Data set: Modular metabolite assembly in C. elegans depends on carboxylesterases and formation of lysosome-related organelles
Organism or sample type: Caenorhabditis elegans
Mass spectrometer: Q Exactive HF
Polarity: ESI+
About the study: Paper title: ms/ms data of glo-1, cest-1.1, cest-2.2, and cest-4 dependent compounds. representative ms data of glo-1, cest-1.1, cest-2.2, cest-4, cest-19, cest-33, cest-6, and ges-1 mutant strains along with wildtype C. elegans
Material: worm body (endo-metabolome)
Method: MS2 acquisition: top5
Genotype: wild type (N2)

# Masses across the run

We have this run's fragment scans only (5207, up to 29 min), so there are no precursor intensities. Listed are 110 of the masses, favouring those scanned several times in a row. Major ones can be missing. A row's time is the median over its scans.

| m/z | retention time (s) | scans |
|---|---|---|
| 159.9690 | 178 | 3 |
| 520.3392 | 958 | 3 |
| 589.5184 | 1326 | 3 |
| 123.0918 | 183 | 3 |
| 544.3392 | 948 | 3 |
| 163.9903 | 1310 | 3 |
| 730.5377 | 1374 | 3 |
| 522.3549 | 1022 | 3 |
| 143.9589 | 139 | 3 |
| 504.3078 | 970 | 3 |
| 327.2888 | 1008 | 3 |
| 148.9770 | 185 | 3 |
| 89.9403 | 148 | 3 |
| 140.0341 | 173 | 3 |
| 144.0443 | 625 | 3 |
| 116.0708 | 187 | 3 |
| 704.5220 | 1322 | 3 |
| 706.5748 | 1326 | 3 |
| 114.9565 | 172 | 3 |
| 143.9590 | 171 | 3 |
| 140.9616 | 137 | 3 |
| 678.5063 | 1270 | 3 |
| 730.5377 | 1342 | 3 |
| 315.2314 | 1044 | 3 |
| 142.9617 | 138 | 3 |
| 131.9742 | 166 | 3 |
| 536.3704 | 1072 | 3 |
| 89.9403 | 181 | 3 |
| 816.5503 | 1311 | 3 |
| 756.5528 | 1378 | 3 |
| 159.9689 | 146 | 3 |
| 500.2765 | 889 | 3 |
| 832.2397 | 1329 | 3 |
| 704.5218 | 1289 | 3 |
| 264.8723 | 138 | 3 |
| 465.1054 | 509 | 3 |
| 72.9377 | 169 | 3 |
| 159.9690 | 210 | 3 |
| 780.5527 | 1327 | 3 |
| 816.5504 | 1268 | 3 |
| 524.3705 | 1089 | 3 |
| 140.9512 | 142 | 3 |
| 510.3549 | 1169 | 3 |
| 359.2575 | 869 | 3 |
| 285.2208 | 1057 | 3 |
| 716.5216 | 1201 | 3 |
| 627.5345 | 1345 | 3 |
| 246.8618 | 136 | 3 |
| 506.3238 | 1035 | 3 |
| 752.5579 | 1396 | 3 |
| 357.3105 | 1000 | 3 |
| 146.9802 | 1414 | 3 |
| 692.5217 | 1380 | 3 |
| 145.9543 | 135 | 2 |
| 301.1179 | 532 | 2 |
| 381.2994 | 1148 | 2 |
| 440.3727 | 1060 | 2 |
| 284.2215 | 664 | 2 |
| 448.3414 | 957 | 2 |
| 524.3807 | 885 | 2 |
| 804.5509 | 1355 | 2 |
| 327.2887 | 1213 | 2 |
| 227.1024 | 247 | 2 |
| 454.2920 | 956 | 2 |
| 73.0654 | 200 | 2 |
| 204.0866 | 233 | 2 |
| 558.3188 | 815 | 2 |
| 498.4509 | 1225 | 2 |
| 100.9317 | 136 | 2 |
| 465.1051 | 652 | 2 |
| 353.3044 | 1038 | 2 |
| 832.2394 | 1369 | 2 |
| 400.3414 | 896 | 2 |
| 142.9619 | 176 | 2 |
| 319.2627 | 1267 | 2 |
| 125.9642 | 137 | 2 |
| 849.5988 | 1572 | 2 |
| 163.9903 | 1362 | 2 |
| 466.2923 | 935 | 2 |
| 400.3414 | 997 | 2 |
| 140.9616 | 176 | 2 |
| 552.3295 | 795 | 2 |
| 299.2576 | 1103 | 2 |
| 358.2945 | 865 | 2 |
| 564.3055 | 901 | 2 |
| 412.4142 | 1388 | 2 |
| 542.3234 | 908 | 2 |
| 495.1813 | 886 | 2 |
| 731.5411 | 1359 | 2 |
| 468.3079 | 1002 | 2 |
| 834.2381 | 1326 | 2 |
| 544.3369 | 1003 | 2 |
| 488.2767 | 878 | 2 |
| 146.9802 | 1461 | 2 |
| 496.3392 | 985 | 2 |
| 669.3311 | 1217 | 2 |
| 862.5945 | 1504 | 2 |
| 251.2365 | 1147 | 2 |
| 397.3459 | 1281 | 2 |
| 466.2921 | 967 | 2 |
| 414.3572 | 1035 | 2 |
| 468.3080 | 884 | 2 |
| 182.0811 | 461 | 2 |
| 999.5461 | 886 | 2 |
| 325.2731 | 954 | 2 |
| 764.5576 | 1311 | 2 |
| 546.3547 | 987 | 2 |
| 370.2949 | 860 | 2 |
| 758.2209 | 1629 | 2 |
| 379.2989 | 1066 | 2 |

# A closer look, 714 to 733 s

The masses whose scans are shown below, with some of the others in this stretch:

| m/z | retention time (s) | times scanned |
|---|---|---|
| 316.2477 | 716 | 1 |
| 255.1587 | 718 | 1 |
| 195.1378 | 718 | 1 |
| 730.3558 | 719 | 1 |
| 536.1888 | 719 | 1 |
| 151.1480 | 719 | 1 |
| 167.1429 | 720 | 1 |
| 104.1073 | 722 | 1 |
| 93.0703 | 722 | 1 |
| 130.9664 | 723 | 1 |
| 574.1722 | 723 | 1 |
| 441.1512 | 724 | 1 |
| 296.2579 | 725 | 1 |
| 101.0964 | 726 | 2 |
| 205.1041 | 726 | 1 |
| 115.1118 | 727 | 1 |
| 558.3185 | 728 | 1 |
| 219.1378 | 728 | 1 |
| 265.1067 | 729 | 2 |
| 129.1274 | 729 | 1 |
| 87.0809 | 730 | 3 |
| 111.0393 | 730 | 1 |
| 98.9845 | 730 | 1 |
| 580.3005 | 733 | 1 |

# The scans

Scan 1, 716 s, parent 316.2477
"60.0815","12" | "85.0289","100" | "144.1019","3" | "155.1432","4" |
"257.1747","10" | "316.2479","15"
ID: Lipid CAR 10:0 (C17H33NO4, [M+H]+), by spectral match. The spectrum gives chain length, not branching or attachment site.
Peaks:
  60.0815 = C3H10N+
  85.0289 = C4H5O2+
  144.1019 = C7H14NO2+
  155.1432 = C10H19O+
  257.1747 = C14H25O4+ loss of C3H9N
  316.2479 = C17H34NO4+ precursor

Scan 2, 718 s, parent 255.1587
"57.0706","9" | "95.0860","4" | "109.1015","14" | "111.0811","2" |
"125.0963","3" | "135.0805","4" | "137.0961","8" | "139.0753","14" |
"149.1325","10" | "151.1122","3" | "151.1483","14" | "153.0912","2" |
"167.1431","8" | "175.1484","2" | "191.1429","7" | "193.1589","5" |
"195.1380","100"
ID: Likely formula C14H22O4 ([M+H]+, ion C14H23O4+). (p = 0.91).
Peaks:
  57.0706 = C4H9+
  109.1015 = C8H13+
  135.0805 = C9H11O+
  137.0961 = C9H13O+
  139.0753 = C8H11O2+
  149.1325 = C11H17+
  151.1483 = C11H19+
  167.1431 = C11H19O+ loss of C3H4O3
  191.1429 = C13H19O+ loss of CH2O2 + H2O
  193.1589 = C13H21O+ loss of CH2O3
  195.1380 = C12H19O2+ loss of C2H4O2

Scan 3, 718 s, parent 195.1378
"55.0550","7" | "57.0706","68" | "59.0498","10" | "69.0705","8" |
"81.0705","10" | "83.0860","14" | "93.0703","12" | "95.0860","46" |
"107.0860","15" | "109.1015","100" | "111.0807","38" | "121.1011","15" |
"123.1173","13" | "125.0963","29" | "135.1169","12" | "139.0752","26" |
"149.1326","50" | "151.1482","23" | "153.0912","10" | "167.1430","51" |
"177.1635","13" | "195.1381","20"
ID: Ion formula C12H19O2+; adduct and structure open. (p = 1.00).
Peaks:
  55.0550 = C4H7+
  57.0706 = C4H9+
  59.0498 = C3H7O+
  69.0705 = C5H9+
  81.0705 = C6H9+
  83.0860 = C6H11+
  93.0703 = C7H9+
  95.0860 = C7H11+
  107.0860 = C8H11+ loss of C4H8O2
  109.1015 = C8H13+ loss of C4H6O2
  111.0807 = C7H11O+ loss of C5H8O
  121.1011 = C9H13+ loss of C3H6O2
  123.1173 = C9H15+ loss of C3H4O2
  125.0963 = C8H13O+ loss of C4H6O
  135.1169 = C10H15+ loss of C2H4O2
  139.0752 = C8H11O2+ loss of C4H8
  149.1326 = C11H17+ loss of CH2O2
  151.1482 = C11H19+ loss of CO2
  153.0912 = C9H13O2+ loss of C3H6
  167.1430 = C11H19O+ loss of CO
  195.1381 = C12H19O2+ precursor

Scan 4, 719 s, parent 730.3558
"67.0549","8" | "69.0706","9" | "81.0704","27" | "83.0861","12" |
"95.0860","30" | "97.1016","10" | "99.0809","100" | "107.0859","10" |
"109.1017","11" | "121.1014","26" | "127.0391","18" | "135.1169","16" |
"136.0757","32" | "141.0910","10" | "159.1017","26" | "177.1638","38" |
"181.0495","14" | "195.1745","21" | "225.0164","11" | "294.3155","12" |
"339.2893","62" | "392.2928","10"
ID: Fragments with one fitting formula: 159.1017 C8H15O3+, 136.0757 C8H10NO+, 135.1169 C10H15+, 127.0391 C6H7O3+, 121.1014 C9H13+, 109.1017 C8H13+, 107.0859 C8H11+, 99.0809 C6H11O+, 97.1016 C7H13+, 95.0860 C7H11+, 83.0861 C6H11+, 81.0704 C6H9+, 69.0706 C5H9+, 67.0549 C5H7+.

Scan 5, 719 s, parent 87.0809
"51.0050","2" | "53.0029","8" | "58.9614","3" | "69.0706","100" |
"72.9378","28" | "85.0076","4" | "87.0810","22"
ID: Neutral losses: H2O to 69.0706. Fragments with one fitting formula: 69.0706 C5H9+.

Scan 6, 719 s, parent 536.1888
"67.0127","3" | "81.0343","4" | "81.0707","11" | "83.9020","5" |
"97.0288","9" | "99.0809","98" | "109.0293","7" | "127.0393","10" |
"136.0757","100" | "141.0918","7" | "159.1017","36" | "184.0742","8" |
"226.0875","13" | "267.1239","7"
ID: Tentative formulas, best first: C27H31NNaO9+, score 0.56; C22H35NO12P+, score 0.42. Top candidate: [M+Na]+ of C27H31NO9. Under C27H31NNaO9+: fragments: 267.1239 C14H19O5+, 226.0875 C14H12NO2+, 159.1017 C8H15O3+, 141.0918 C8H13O2+, 136.0757 C8H10NO+, 127.0393 C6H7O3+, 109.0293 C6H5O2+, 99.0809 C6H11O+, 97.0288 C5H5O2+, 81.0707 C6H9+, 81.0343 C5H5O+.

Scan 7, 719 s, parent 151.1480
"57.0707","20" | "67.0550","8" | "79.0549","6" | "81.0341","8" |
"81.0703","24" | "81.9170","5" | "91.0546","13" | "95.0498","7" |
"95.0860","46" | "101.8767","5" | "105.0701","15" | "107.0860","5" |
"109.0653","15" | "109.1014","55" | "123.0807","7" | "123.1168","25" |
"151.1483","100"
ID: Ion formula C11H19+; adduct and structure open. (p = 1.00).
Peaks:
  57.0707 = C4H9+ loss of C7H10
  67.0550 = C5H7+ loss of C6H12
  79.0549 = C6H7+ loss of C5H12
  81.0703 = C6H9+ loss of C5H10
  95.0860 = C7H11+ loss of C4H8
  107.0860 = C8H11+ loss of C3H8
  109.1014 = C8H13+ loss of C3H6
  123.1168 = C9H15+ loss of C2H4
  151.1483 = C11H19+ precursor

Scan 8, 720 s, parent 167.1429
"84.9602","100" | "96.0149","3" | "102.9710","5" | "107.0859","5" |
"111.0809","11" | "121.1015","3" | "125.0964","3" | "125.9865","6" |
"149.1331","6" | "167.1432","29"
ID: Likely formula C11H18O ([M+H]+, ion C11H19O+). Much of the strong signal is not assigned to this ion.

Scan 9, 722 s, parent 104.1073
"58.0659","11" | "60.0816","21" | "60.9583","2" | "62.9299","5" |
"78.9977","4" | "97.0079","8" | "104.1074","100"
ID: [M]+ of C5H14NO; a weak lead is Choline, C[N+](C)(C)CCO or something close to it. (p = 0.69). Class: Organonitrogen compounds.
Candidates for C5H14NO [M]+, with the chance of each:
  Choline, C[N+](C)(C)CCO 46%
  other 54%
Peaks:
  58.0659 = C3H8N+ loss of C2H6O
  60.0816 = C3H10N+ loss of C2H4O
  104.1074 = C5H14NO+ precursor

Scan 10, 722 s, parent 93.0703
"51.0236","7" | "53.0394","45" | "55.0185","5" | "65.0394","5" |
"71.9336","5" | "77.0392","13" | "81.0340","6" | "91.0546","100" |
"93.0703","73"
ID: Ion formula C7H9+; adduct and structure open.

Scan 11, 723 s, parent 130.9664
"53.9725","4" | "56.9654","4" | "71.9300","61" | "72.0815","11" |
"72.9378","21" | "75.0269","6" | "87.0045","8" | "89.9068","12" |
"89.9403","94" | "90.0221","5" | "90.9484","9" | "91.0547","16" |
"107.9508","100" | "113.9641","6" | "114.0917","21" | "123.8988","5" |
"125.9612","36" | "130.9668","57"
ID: Reads as inorganic or metal-containing ion. (p = 0.80)

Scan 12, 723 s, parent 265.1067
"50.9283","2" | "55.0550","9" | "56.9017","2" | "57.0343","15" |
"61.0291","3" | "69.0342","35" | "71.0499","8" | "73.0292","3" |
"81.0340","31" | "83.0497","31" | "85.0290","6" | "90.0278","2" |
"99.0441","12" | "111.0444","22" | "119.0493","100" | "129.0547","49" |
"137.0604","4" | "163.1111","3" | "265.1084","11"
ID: Ion formula C14H17O5+; adduct and structure open. (p = 1.00). Class: Benzene and substituted derivatives.
Peaks:
  55.0550 = C4H7+
  57.0343 = C3H5O+
  69.0342 = C4H5O+
  71.0499 = C4H7O+
  81.0340 = C5H5O+
  83.0497 = C5H7O+
  85.0290 = C4H5O2+
  99.0441 = C5H7O2+
  111.0444 = C6H7O2+
  119.0493 = C8H7O+
  129.0547 = C6H9O3+
  137.0604 = C8H9O2+
  265.1084 = C14H17O5+ precursor

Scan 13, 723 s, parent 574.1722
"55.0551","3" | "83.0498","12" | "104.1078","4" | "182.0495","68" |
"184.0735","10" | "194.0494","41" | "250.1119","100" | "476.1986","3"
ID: Fragments with one fitting formula: 83.0498 C5H7O+. Tentative formulas, best first: C26H35NNaO8P2+, score 0.17.

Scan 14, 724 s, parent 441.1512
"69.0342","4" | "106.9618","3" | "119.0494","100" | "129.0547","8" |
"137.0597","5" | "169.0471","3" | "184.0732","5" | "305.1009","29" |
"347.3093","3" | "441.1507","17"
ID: Likely formula C22H26O8 ([M+Na]+, ion C22H26NaO8+). (p = 0.96). Class: Benzene and substituted derivatives.
Peaks:
  69.0342 = C4H5O+
  119.0494 = C8H7O+
  129.0547 = C6H9O3+
  137.0597 = C8H9O2+
  305.1009 = C14H18NaO6+
  441.1507 = C22H26NaO8+ precursor

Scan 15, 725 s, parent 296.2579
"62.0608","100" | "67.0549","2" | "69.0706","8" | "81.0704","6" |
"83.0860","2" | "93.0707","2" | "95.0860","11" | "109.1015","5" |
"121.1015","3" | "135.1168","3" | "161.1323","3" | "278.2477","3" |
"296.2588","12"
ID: Level 3: NAE 16:2 | C18H33NO2 | [M+H]+.
Peaks:
  62.0608 = C2H8NO+
  69.0706 = C5H9+
  81.0704 = C6H9+
  95.0860 = C7H11+
  109.1015 = C8H13+
  296.2588 = C18H34NO2+ precursor

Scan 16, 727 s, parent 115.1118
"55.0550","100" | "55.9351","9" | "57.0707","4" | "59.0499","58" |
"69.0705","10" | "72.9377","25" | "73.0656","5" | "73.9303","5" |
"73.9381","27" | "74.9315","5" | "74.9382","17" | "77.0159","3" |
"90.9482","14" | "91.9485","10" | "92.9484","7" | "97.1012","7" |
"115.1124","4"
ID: Likely formula C7H14O ([M+H]+, ion C7H15O+). (p = 0.85).
Candidates for C7H14O [M+H]+, with the chance of each:
  5-Methyl-2-hexanone, CC(=O)CCC(C)C 20%
  Heptanal, CCCCCCC=O 9%
  4-methyl-2-hexanone, CCC(C)CC(C)=O 6%
  3-Heptanone, CCCCC(=O)CC 5%
  5-Methylhexan-3-one, CCC(=O)CC(C)C 3%
  other 57%
Peaks:
  55.0550 = C4H7+ loss of C3H8O
  57.0707 = C4H9+ loss of C3H6O
  59.0499 = C3H7O+ loss of C4H8
  69.0705 = C5H9+ loss of C2H6O
  73.0656 = C4H9O+ loss of C3H6
  97.1012 = C7H13+ loss of H2O
  115.1124 = C7H15O+ precursor

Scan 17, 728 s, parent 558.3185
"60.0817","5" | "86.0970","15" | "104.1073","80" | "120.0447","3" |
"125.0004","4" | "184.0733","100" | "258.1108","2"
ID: Tentatively the lipid LPC 20:5;O (C28H48NO8P, [M+H]+). (p = 0.67).
Peaks:
  60.0817 = C3H10N+
  86.0970 = C5H12N+
  104.1073 = C5H14NO+
  184.0733 = C5H15NO4P+

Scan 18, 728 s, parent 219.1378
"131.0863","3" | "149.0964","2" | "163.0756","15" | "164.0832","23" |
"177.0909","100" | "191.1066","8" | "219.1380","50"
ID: Ion formula C14H19O2+; adduct and structure open. (p = 0.99).
Candidates for C14H18O2 [M+H]+, with the chance of each:
  2,2,7,7-tetramethyl-3,6-dihydrofuro[3,2-g][1]benzofuran, CC1(C)Cc2ccc3c(c2O1)OC(C)(C)C3 12%
  3,8-dimethyl-2,3,4,7,8,9-hexahydropyrano[2,3-g]chromene, CC1COc2cc3c(cc2C1)OCC(C)C3 5%
  2,2-dimethyl-7-(2-methylprop-2-enoxy)-3H-1-benzofuran, C=C(C)COc1cccc2c1OC(C)(C)C2 4%
  other 79%
Peaks:
  163.0756 = C10H11O2+ loss of C4H8
  164.0832 = C10H12O2+•
  177.0909 = C11H13O2+ loss of C3H6
  191.1066 = C12H15O2+ loss of C2H4
  219.1380 = C14H19O2+ precursor

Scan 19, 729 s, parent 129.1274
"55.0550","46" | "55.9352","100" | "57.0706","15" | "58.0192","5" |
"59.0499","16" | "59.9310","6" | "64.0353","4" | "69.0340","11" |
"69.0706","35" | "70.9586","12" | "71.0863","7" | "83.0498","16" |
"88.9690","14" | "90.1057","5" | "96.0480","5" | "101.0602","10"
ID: Likely formula C8H16O ([M+H]+, ion C8H17O+).

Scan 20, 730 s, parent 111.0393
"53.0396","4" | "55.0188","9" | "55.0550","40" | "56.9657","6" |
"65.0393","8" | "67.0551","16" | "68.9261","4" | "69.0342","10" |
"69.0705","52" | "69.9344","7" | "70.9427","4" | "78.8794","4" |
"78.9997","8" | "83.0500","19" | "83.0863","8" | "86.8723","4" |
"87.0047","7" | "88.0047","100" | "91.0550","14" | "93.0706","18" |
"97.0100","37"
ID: No confident match or formula.

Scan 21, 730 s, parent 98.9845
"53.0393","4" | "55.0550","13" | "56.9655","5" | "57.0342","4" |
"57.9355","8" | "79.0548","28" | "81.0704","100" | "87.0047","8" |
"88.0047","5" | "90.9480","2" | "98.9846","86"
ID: No confident match or formula.

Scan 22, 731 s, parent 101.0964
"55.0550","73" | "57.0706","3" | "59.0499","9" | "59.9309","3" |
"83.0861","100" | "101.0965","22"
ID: Likely formula C6H12O ([M+H]+, ion C6H13O+). (p = 0.74).
Peaks:
  55.0550 = C4H7+ loss of C2H6O
  59.0499 = C3H7O+ loss of C3H6
  83.0861 = C6H11+ loss of H2O
  101.0965 = C6H13O+ precursor

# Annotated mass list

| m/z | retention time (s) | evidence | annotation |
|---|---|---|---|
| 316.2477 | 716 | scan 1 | putatively CAR 10:0, C17H33NO4 [M+H]+ |
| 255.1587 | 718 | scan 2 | probably C14H22O4 [M+H]+ |
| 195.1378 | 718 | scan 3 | C12H19O2+ |
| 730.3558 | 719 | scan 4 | unknown |
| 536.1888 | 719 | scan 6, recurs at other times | unknown (perhaps background, or a peak's tail) |
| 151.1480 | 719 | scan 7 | C11H19+ |
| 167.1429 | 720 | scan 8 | probably C11H18O [M+H]+ (the spectrum may be mixed) |
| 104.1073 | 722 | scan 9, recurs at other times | tentatively Choline or an isomer, C5H14NO [M]+ (perhaps background, or a peak's tail) |
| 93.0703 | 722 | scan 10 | probably C7H9+ |
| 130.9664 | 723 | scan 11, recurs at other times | probably an inorganic or metal-containing ion (perhaps background, or a peak's tail) |
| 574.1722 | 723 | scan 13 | unknown |
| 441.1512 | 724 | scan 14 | probably C22H26O8 [M+Na]+ |
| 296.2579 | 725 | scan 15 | NAE 16:2, C18H33NO2 [M+H]+ |
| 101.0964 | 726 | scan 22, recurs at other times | probably C6H12O [M+H]+ (perhaps background, or a peak's tail) |
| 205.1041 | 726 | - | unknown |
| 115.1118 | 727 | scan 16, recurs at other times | probably C7H14O [M+H]+ (perhaps background, or a peak's tail) |
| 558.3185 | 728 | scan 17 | tentatively LPC 20:5;O, C28H48NO8P [M+H]+ |
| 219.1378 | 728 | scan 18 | C14H19O2+ |
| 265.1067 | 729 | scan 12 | C14H17O5+ |
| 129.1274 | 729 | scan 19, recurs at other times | probably C8H16O [M+H]+ (perhaps background, or a peak's tail) |
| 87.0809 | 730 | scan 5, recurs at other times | unknown (perhaps background, or a peak's tail) |
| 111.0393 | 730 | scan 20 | unknown |
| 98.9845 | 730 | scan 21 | unknown |
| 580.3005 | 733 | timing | probably [M+Na]+ of the molecule that gives 558.3185 (tentatively LPC 20:5;O) |

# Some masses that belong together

- At 728 s, 2 masses probably come from one molecule, tentatively LPC 20:5;O (C28H48NO8P): 558.3185 [M+H]+ and 580.3005 [M+Na]+.